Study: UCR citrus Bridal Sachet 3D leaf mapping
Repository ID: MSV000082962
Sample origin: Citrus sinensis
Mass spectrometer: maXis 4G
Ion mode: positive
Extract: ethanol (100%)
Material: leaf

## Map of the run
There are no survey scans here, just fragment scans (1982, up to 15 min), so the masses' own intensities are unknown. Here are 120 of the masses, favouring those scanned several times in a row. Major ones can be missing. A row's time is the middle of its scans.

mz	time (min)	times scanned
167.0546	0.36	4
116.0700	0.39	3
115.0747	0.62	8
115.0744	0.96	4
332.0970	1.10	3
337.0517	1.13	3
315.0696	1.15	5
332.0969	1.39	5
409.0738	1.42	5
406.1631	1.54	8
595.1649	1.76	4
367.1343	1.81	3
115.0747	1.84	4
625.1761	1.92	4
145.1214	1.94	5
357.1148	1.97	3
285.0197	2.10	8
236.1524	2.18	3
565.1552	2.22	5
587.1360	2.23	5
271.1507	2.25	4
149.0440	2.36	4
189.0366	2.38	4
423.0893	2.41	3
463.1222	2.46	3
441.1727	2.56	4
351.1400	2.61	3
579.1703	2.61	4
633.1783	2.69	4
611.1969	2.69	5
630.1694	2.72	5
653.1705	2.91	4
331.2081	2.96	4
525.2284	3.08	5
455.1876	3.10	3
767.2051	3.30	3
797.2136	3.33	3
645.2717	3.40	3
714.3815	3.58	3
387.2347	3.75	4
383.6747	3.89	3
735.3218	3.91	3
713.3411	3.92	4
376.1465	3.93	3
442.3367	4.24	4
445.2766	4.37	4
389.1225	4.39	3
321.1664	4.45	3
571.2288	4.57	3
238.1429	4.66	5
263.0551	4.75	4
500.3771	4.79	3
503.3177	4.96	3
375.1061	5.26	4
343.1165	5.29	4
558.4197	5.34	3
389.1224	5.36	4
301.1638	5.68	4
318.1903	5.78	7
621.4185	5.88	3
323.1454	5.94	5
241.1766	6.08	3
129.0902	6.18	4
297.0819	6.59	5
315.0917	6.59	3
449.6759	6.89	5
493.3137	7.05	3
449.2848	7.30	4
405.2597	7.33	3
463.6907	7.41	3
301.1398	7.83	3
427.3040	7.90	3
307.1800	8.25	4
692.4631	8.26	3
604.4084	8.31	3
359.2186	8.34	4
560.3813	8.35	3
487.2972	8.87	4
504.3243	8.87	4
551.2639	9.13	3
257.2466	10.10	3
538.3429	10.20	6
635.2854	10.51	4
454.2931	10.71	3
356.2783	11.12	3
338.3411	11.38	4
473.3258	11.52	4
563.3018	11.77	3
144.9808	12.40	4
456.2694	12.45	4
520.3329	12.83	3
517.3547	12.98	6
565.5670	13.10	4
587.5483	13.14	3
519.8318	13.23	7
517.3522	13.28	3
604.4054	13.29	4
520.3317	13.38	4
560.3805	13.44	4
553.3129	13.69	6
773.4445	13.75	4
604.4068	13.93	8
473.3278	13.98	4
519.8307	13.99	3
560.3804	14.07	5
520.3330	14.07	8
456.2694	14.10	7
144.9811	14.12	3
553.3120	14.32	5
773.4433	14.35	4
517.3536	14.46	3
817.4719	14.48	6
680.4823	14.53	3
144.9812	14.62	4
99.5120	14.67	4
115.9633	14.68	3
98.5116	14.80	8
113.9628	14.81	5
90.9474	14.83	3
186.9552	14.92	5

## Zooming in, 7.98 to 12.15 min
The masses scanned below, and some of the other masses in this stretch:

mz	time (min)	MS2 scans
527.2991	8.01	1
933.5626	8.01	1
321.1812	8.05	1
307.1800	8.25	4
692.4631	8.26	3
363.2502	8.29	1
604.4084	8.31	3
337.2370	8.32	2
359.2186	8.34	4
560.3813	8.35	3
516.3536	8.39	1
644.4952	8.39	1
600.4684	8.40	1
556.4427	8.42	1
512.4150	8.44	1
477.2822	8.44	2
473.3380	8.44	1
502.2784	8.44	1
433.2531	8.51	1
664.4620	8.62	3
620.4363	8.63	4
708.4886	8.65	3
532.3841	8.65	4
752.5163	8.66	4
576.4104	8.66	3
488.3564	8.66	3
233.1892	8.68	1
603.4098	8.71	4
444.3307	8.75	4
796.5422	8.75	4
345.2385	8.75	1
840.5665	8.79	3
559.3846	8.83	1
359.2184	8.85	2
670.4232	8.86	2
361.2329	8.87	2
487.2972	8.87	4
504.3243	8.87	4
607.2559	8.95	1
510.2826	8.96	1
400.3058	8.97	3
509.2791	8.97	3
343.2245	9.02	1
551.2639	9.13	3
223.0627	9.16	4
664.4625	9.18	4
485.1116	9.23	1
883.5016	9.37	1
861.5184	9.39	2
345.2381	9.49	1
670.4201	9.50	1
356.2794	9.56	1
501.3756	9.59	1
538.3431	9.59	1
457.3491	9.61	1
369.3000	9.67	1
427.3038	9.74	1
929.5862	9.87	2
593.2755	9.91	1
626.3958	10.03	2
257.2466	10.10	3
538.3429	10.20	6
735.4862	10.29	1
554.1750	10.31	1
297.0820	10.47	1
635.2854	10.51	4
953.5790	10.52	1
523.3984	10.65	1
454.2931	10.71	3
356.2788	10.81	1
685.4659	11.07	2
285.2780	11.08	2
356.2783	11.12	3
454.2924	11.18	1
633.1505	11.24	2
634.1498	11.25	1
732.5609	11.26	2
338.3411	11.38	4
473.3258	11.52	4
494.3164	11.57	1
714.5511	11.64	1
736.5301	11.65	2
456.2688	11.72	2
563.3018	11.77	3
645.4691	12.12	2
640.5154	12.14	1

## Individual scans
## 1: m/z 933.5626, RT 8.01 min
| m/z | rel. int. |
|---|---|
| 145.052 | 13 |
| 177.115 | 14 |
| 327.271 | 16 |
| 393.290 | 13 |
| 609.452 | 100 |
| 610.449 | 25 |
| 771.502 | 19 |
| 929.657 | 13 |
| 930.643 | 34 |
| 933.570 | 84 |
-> Losses from the precursor: C6H10O5 to 771.502, C12H20O10 to 609.452. No confident formula. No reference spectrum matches.

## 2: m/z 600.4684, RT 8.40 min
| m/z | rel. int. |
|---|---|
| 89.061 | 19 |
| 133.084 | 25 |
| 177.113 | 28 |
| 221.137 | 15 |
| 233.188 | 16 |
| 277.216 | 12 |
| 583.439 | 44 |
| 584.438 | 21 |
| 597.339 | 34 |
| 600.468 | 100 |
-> Ion formula C30H66NO10+; adduct and structure open.

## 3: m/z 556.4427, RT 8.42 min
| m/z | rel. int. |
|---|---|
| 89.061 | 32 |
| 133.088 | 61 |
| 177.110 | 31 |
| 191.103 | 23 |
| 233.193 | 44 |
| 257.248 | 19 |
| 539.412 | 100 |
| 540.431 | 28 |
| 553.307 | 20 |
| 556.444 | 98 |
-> Ion formula probably C28H62NO9+.

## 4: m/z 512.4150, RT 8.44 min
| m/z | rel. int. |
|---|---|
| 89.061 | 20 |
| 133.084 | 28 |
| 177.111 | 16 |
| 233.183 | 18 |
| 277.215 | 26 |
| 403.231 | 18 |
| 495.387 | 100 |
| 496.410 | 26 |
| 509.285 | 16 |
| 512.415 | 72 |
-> [M+NH4]+ of C26H54O8; a weak lead is Dodecylheptaglycol, CCCCCCCCCCCCOCCOCCOCCOCCOCCOCCOCCO or something close to it. Confidence 0.63. Class: Organooxygen compounds. This scan alone may not settle the call.
Peak assignments:
- 89.061 C4H9O2+
- 133.084 C6H13O3+
- 177.111 C8H17O4+
- 277.215 C18H29O2+
- 495.387 C26H55O8+
- 512.415 C26H58NO8+ precursor

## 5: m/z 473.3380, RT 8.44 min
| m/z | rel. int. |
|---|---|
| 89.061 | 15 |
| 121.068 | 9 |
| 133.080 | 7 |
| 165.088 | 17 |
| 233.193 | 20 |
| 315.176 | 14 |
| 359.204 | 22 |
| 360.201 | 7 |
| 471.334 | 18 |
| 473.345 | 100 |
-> Fragments with one fitting formula: 89.061 C4H9O2+. Possible markers: 89.061 (polyethylene glycol unit). No confident formula. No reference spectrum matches.

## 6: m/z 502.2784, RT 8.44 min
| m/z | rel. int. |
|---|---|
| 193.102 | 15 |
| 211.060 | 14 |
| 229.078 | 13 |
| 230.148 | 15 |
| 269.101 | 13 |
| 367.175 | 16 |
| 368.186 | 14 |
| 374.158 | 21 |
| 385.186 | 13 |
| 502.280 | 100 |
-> Ion formula probably C28H40NO7+. This spectrum alone may not be enough to confirm it. Confidence 0.79.
Peak assignments:
- 211.060 C10H11O5+
- 269.101 C13H17O6+
- 367.175 C19H27O7+
- 368.186 C22H26NO4+
- 374.158 C20H24NO6+
- 502.280 C28H40NO7+ precursor

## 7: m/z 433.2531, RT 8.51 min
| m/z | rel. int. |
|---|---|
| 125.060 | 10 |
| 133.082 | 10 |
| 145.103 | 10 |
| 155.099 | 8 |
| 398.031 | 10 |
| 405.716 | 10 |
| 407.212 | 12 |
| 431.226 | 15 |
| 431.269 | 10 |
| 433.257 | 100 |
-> Ion formula probably C23H38NaO6+. This ion alone may not settle the call.

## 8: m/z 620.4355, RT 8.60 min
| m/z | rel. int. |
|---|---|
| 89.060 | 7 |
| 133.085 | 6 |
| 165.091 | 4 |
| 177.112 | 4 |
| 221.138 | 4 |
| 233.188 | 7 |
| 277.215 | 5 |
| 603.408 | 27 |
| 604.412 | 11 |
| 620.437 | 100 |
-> [M+NH4]+ of C32H58O10; best candidate, uncertain: Igepal CA, CC(C)(C)CC(C)(C)c1ccc(OCCOCCOCCOCCOCCOCCOCCOCCOCCO)cc1. Confidence 0.57. Class: Benzene and substituted derivatives.
Peak assignments:
- 89.060 C4H9O2+
- 133.085 C6H13O3+
- 165.091 C10H13O2+
- 177.112 C8H17O4+
- 221.138 C10H21O5+
- 233.188 C16H25O+
- 277.215 C18H29O2+
- 603.408 C32H59O10+
- 620.437 C32H62NO10+ precursor
Chance of each structure for C32H58O10 [M+NH4]+:
- Igepal CA, CC(C)(C)CC(C)(C)c1ccc(OCCOCCOCCOCCOCCOCCOCCOCCOCCO)cc1, p=0.57
- CCCCCCCCc1ccc(OCCOCCOCCOCCOCCOCCOCCOCCOCCO)cc1, p=0.13
- other, p=0.30

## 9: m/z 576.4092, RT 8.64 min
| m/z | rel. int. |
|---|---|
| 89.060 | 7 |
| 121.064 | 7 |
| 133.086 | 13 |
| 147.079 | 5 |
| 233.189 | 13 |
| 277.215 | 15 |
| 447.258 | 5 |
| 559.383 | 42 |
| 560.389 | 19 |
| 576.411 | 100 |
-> [M+NH4]+ of C30H54O9, probably Anapoe-X-114, CC(C)(C)CC(C)(C)c1ccc(OCCOCCOCCOCCOCCOCCOCCOCCO)cc1. Confidence 0.73. Class: Benzene and substituted derivatives.
Peak assignments:
- 89.060 C4H9O2+
- 121.064 C8H9O+
- 133.086 C6H13O3+
- 147.079 C10H11O+
- 233.189 C16H25O+
- 277.215 C18H29O2+
- 447.258 C22H39O9+
- 559.383 C30H55O9+
- 576.411 C30H58NO9+ precursor
Chance of each structure for C30H54O9 [M+NH4]+:
- Anapoe-X-114, CC(C)(C)CC(C)(C)c1ccc(OCCOCCOCCOCCOCCOCCOCCOCCO)cc1, p=0.73
- CCCCCCCCc1ccc(OCCOCCOCCOCCOCCOCCOCCOCCO)cc1, p=0.04
- other, p=0.23

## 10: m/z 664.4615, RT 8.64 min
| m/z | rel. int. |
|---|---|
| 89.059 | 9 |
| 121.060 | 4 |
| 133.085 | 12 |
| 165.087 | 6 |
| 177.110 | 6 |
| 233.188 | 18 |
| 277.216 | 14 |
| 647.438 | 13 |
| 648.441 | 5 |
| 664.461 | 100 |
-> [M+NH4]+ of C34H62O11; best candidate, uncertain: Oxtoxynol-10, CC(C)(C)CC(C)(C)c1ccc(OCCOCCOCCOCCOCCOCCOCCOCCOCCOCCO)cc1. Confidence 0.56. Class: Benzene and substituted derivatives.
Peak assignments:
- 89.059 C4H9O2+
- 133.085 C6H13O3+
- 177.110 C8H17O4+
- 233.188 C16H25O+
- 277.216 C18H29O2+
- 647.438 C34H63O11+
- 664.461 C34H66NO11+ precursor
Chance of each structure for C34H62O11 [M+NH4]+:
- Oxtoxynol-10, CC(C)(C)CC(C)(C)c1ccc(OCCOCCOCCOCCOCCOCCOCCOCCOCCOCCO)cc1, p=0.56
- CCCCCCCCc1ccc(OCCOCCOCCOCCOCCOCCOCCOCCOCCOCCO)cc1, p=0.10
- CCCCCC(C)(C)c1ccc(OCCOCCOCCOCCOCCOCCOCCOCCOCCOCCO)cc1, p=0.04
- other, p=0.30

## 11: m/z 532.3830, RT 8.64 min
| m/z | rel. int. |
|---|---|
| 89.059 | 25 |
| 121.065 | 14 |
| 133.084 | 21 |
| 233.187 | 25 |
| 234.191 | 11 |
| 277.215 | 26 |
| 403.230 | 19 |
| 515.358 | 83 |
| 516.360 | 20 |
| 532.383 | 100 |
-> [M+NH4]+ of C28H50O8, probably CC(C)(C)CC(C)(C)c1ccc(OCCOCCOCCOCCOCCOCCOCCO)cc1. Confidence 0.74. Class: Benzene and substituted derivatives.
Peak assignments:
- 121.065 C8H9O+
- 233.187 C16H25O+
- 277.215 C18H29O2+
- 403.230 C20H35O8+
- 515.358 C28H51O8+
- 532.383 C28H54NO8+ precursor
Chance of each structure for C28H50O8 [M+NH4]+:
- CC(C)(C)CC(C)(C)c1ccc(OCCOCCOCCOCCOCCOCCOCCO)cc1, p=0.74
- CCCCCC(C)(C)c1ccc(OCCOCCOCCOCCOCCOCCOCCO)cc1, p=0.04
- other, p=0.22

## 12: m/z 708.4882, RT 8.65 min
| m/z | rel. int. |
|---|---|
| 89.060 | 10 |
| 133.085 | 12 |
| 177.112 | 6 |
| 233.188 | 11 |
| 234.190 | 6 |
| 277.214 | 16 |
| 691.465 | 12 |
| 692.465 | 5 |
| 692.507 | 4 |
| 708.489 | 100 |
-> Ion formula probably C36H70NO12+. Confidence 0.57.
Peak assignments:
- 89.060 C4H9O2+
- 133.085 C6H13O3+
- 177.112 C8H17O4+
- 233.188 C16H25O+
- 277.214 C18H29O2+
- 691.465 C36H67O12+
- 708.489 C36H70NO12+ precursor

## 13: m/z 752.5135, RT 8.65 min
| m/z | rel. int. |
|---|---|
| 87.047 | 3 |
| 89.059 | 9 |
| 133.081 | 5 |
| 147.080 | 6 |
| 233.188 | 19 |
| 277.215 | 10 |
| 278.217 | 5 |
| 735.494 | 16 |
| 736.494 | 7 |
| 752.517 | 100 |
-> Ion formula probably C38H74NO13+. Confidence 0.59.
Peak assignments:
- 89.059 C4H9O2+
- 147.080 C10H11O+
- 233.188 C16H25O+
- 277.215 C18H29O2+
- 752.517 C38H74NO13+ precursor
Chance of each structure for C38H70O13 [M+NH4]+:
- CCCCCCCCc1ccc(OCCOCCOCCOCCOCCOCCOCCOCCOCCOCCOCCOCCO)cc1, p=0.07
- CC(C)(C)CC(C)(C)c1ccc(OCCOCCOCCOCCOCCOCCOCCOCCOCCOCCOCCOCCO)cc1, p=0.06
- other, p=0.87

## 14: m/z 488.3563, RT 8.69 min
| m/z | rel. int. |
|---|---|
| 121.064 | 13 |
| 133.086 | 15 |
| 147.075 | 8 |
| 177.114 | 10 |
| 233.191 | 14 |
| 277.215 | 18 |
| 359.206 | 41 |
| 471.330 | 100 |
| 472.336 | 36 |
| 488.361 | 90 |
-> Ion C26H50NO7+, likely [M+NH4]+ of C26H46O7; structure open. Confidence 0.92. Class: Benzene and substituted derivatives. This scan alone may not settle the call.
Peak assignments:
- 121.064 C8H9O+
- 233.191 C16H25O+
- 359.206 C18H31O7+
- 471.330 C26H47O7+
- 488.361 C26H50NO7+ precursor
Chance of each structure for C26H46O7 [M+NH4]+:
- CC(C)(C)CC(C)(C)c1ccc(OCCOCCOCCOCCOCCOCCO)cc1, p=0.47
- other, p=0.53

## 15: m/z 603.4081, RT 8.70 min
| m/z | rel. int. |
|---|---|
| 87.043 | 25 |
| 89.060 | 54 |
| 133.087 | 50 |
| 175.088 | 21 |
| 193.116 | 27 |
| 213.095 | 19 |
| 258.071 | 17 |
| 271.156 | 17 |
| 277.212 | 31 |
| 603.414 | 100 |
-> Ion formula probably C32H59O10+. This scan alone may not settle the call. Much of the strong signal is not assigned to this ion.

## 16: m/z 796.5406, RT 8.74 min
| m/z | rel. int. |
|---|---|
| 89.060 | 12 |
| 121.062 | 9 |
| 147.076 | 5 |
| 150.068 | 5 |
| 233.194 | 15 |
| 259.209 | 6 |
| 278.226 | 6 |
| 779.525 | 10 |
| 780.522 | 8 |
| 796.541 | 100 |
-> Ion formula probably C40H78NO14+. This scan alone may not settle the call.

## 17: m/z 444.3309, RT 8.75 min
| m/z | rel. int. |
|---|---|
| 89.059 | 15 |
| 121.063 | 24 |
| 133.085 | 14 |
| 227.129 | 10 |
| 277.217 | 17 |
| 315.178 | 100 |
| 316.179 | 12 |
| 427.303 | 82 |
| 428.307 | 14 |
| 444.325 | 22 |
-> [M+NH4]+ of C24H42O6; a weak lead is CC(C)(C)CC(C)(C)c1ccc(OCCOCCOCCOCCOCCO)cc1 or something close to it. Confidence 0.52.
Peak assignments:
- 227.129 C12H19O4+
- 315.178 C16H27O6+
- 427.303 C24H43O6+
Chance of each structure for C24H42O6 [M+NH4]+:
- CC(C)(C)CC(C)(C)c1ccc(OCCOCCOCCOCCOCCO)cc1, p=0.40
- other, p=0.60

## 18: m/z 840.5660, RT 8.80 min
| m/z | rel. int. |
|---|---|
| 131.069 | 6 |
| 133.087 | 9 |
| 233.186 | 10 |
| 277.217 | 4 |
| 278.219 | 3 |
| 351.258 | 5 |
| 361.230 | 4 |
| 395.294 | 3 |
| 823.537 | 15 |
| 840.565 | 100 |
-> Ion formula probably C42H82NO15+. This spectrum alone may not be enough to confirm it.

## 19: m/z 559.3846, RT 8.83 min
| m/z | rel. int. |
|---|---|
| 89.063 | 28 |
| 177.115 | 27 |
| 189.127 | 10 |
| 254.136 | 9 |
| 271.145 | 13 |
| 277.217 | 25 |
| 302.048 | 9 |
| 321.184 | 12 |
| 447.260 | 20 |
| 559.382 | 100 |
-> Ion formula C30H55O9+; adduct and structure open. This ion alone may not settle the call.

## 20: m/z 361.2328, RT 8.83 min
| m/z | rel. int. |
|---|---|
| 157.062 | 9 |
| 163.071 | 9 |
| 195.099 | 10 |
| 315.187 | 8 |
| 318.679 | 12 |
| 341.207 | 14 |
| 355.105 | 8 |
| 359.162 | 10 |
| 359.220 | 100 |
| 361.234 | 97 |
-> Ion formula probably C20H34NaO4+. This ion alone may not settle the call.

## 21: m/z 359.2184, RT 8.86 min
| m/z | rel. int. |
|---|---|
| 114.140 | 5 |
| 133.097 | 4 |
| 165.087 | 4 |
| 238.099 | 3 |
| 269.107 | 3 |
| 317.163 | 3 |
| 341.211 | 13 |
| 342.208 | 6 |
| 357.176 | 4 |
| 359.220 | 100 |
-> Ion formula probably C20H32NaO4+.

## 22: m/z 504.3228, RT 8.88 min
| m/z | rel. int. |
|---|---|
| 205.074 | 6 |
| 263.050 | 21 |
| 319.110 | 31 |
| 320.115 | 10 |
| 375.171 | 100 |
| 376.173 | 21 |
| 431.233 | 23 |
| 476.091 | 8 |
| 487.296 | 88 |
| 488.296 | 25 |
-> Ion formula probably C29H47NO4P+. Confidence 0.57.
Peak assignments:
- 319.110 C17H20O4P+
- 375.171 C21H28O4P+
- 431.233 C25H36O4P+
- 487.296 C29H44O4P+
Chance of each structure for C29H43O4P [M+NH4]+:
- CC(C)(C)c1cc2c(c(C(C)(C)C)c1)OP(=O)(O)Oc1c(cc(C(C)(C)C)cc1C(C)(C)C)C2, p=0.47
- other, p=0.53

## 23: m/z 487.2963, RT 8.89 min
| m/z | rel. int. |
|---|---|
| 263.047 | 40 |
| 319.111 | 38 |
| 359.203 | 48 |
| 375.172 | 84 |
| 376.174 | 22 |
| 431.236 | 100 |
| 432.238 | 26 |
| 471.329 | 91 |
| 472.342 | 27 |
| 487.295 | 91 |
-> Ion C29H44O4P+, likely [M+H]+ of C29H43O4P; structure open.

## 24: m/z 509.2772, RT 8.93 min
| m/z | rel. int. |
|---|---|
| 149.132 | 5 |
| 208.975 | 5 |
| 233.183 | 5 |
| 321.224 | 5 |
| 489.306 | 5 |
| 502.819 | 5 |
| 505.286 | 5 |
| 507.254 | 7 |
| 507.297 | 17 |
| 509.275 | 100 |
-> Ion formula probably C29H43NaO4P+. This ion alone may not settle the call.

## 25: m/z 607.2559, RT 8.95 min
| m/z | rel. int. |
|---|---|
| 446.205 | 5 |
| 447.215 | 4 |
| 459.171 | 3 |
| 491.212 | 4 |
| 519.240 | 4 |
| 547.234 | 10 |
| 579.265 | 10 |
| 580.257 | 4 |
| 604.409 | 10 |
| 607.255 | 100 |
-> Ion formula probably C35H35N4O6+. This scan alone may not settle the call. Confidence 0.79.
Peak assignments:
- 446.205 C26H28N3O4+
- 491.212 C28H31N2O6+
- 519.240 C32H31N4O3+
- 547.234 C33H31N4O4+
- 607.255 C35H35N4O6+ precursor

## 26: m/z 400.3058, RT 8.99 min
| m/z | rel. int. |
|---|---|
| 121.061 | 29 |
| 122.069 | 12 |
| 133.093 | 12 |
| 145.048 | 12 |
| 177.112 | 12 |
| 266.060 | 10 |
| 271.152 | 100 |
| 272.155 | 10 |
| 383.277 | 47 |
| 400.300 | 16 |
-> [M+NH4]+ of C22H38O5; best candidate, uncertain: Triton X-45(n=4), CC(C)(C)CC(C)(C)c1ccc(OCCOCCOCCOCCO)cc1. Confidence 0.52. Class: Benzene and substituted derivatives. This scan alone may not settle the call.
Peak assignments:
- 145.048 C6H9O4+
- 271.152 C14H23O5+
- 383.277 C22H39O5+
- 400.300 C22H42NO5+ precursor
Chance of each structure for C22H38O5 [M+NH4]+:
- Triton X-45(n=4), CC(C)(C)CC(C)(C)c1ccc(OCCOCCOCCOCCO)cc1, p=0.52
- other, p=0.48

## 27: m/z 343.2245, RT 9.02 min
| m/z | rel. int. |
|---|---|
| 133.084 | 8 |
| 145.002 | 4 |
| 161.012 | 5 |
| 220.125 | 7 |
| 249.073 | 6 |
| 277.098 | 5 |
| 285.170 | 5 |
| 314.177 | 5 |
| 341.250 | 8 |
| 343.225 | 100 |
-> Ion formula probably C20H32NaO3+. This ion alone may not settle the call.

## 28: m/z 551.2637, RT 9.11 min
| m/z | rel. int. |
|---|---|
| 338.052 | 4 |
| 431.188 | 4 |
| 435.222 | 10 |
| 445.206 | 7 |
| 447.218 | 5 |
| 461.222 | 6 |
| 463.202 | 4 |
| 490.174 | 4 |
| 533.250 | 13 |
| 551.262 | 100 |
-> Losses from the precursor: H2O to 533.250. Candidate ion formulas, none certain: C33H35N4O4+, score 0.12. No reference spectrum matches.

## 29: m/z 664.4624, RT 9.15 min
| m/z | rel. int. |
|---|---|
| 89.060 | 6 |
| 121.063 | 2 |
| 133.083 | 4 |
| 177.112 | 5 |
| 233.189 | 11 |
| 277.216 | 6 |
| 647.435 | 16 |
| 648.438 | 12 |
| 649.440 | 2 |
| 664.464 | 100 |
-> [M+NH4]+ of C34H62O11; best candidate, uncertain: Oxtoxynol-10, CC(C)(C)CC(C)(C)c1ccc(OCCOCCOCCOCCOCCOCCOCCOCCOCCOCCO)cc1. Confidence 0.57. Class: Benzene and substituted derivatives.
Peak assignments:
- 89.060 C4H9O2+
- 121.063 C8H9O+
- 177.112 C8H17O4+
- 233.189 C16H25O+
- 277.216 C18H29O2+
- 647.435 C34H63O11+
- 664.464 C34H66NO11+ precursor
Chance of each structure for C34H62O11 [M+NH4]+:
- Oxtoxynol-10, CC(C)(C)CC(C)(C)c1ccc(OCCOCCOCCOCCOCCOCCOCCOCCOCCOCCO)cc1, p=0.57
- CCCCCCCCc1ccc(OCCOCCOCCOCCOCCOCCOCCOCCOCCOCCO)cc1, p=0.10
- CCCCCC(C)(C)c1ccc(OCCOCCOCCOCCOCCOCCOCCOCCOCCOCCO)cc1, p=0.04
- other, p=0.29

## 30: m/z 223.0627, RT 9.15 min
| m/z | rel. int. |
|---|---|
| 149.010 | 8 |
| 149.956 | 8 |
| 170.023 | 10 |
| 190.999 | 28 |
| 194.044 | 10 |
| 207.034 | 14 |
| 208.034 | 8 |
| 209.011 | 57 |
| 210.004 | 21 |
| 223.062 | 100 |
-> Reads as siloxane background ion. This scan alone may not settle the call. Confidence 0.93.

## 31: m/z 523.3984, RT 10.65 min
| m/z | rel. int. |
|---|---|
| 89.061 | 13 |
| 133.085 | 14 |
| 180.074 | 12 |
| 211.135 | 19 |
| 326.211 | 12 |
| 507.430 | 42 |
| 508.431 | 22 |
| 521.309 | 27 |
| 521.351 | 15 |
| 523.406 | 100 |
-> Fragments with one fitting formula: 89.061 C4H9O2+. Possible markers: 89.061 (polyethylene glycol unit). No confident formula. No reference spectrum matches.

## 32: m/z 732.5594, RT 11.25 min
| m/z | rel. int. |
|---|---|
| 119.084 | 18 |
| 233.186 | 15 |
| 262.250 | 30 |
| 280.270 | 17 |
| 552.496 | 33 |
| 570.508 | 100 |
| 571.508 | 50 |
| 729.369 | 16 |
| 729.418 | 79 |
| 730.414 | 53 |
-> Probably HexCer 34:1;O4, C40H77NO10, as [M+H]+. Confidence 0.75.
Peak assignments:
- 119.084 C9H11+
- 262.250 C18H32N+
- 552.496 C34H66NO4+
- 570.508 C34H68NO5+
- 571.508 C38H67O3+

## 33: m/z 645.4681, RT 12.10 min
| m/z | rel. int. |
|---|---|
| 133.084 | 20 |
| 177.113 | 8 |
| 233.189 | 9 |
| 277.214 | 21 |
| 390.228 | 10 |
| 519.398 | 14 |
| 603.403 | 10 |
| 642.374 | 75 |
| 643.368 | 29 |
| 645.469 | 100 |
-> No confident formula. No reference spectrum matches.

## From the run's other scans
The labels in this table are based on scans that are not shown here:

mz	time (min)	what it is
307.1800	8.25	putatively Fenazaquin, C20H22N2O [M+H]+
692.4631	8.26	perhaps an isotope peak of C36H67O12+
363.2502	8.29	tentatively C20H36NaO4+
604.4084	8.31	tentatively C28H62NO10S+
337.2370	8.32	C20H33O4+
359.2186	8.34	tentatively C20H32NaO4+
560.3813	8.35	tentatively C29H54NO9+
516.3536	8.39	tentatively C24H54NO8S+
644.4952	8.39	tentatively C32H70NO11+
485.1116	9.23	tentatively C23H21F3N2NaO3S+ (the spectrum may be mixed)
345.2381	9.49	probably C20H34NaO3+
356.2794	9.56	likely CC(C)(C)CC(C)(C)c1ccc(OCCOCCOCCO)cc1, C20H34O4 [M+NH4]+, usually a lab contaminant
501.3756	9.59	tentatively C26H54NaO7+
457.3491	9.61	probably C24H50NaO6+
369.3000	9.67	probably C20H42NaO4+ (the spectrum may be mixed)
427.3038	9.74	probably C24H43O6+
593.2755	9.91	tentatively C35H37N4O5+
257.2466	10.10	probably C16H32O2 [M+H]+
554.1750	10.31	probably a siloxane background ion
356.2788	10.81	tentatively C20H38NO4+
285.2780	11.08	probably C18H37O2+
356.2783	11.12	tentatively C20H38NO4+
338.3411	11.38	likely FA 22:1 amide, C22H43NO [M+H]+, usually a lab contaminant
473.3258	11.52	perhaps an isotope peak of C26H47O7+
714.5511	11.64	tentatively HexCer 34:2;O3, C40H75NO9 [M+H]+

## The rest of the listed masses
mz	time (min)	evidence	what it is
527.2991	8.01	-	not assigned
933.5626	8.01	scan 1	not assigned
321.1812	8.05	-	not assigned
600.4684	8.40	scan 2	probably C30H66NO10+
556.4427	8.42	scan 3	tentatively C28H62NO9+
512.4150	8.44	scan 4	tentatively Dodecylheptaglycol or an isomer, C26H54O8 [M+NH4]+, usually a lab contaminant
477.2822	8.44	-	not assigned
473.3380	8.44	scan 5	not assigned
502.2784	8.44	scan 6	tentatively C28H40NO7+
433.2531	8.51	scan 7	tentatively C23H38NaO6+
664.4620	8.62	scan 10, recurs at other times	tentatively Oxtoxynol-10, C34H62O11 [M+NH4]+, usually a lab contaminant (perhaps background, or a peak's tail)
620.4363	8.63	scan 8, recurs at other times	tentatively Igepal CA, C32H58O10 [M+NH4]+, usually a lab contaminant (perhaps background, or a peak's tail)
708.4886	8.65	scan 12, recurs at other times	tentatively C36H70NO12+ (perhaps background, or a peak's tail)
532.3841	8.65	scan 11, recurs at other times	likely CC(C)(C)CC(C)(C)c1ccc(OCCOCCOCCOCCOCCOCCOCCO)cc1, C28H50O8 [M+NH4]+, usually a lab contaminant (perhaps background, or a peak's tail)
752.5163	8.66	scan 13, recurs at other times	tentatively C38H74NO13+ (perhaps background, or a peak's tail)
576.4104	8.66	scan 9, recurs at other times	likely Anapoe-X-114, C30H54O9 [M+NH4]+, usually a lab contaminant (perhaps background, or a peak's tail)
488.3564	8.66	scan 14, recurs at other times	probably C26H46O7 [M+NH4]+ (perhaps background, or a peak's tail)
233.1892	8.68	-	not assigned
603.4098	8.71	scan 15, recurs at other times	tentatively C32H59O10+ (the spectrum may be mixed) (perhaps background, or a peak's tail)
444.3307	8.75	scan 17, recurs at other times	tentatively CC(C)(C)CC(C)(C)c1ccc(OCCOCCOCCOCCOCCO)cc1 or an isomer, C24H42O6 [M+NH4]+, usually a lab contaminant (perhaps background, or a peak's tail)
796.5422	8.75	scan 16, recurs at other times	tentatively C40H78NO14+ (perhaps background, or a peak's tail)
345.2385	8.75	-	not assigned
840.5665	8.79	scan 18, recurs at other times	tentatively C42H82NO15+ (perhaps background, or a peak's tail)
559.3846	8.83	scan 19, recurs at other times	probably C30H55O9+ (perhaps background, or a peak's tail)
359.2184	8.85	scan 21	tentatively C20H32NaO4+
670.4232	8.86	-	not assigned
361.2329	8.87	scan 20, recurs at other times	tentatively C20H34NaO4+ (perhaps background, or a peak's tail)
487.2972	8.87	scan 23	probably C29H43O4P [M+H]+
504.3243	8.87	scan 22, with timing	probably [M+NH4]+ of the molecule that gives 487.2972 (C29H43O4P)
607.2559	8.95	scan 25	tentatively C35H35N4O6+
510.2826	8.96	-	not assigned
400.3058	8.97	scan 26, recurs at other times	tentatively Triton X-45(n=4), C22H38O5 [M+NH4]+, usually a lab contaminant (perhaps background, or a peak's tail)
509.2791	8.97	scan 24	tentatively C29H43NaO4P+
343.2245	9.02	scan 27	tentatively C20H32NaO3+
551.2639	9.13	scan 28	not assigned
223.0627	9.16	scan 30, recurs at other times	probably a siloxane background ion (perhaps background, or a peak's tail)
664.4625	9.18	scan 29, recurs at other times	tentatively Oxtoxynol-10, C34H62O11 [M+NH4]+, usually a lab contaminant (perhaps background, or a peak's tail)
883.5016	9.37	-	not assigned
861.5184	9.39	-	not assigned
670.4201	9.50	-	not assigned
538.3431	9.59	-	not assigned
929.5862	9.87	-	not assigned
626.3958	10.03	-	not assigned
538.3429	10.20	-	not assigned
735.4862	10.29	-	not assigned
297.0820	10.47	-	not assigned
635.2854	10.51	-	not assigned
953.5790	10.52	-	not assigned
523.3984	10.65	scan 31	not assigned
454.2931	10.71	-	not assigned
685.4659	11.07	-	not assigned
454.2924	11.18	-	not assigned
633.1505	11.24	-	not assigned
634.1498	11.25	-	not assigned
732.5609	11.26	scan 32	likely HexCer 34:1;O4, C40H77NO10 [M+H]+
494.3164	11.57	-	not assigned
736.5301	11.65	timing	probably [M+Na]+ of the molecule that gives 714.5511 (tentatively HexCer 34:2;O3)
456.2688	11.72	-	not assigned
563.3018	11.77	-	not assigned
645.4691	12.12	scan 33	not assigned
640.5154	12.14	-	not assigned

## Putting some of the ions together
- At 8.87 min, 2 masses probably come from one molecule, C29H43O4P: 487.2972 [M+H]+ and 504.3243 [M+NH4]+.
- At 11.64 min, 2 masses probably come from one molecule, tentatively HexCer 34:2;O3 (C40H75NO9): 714.5511 [M+H]+ and 736.5301 [M+Na]+.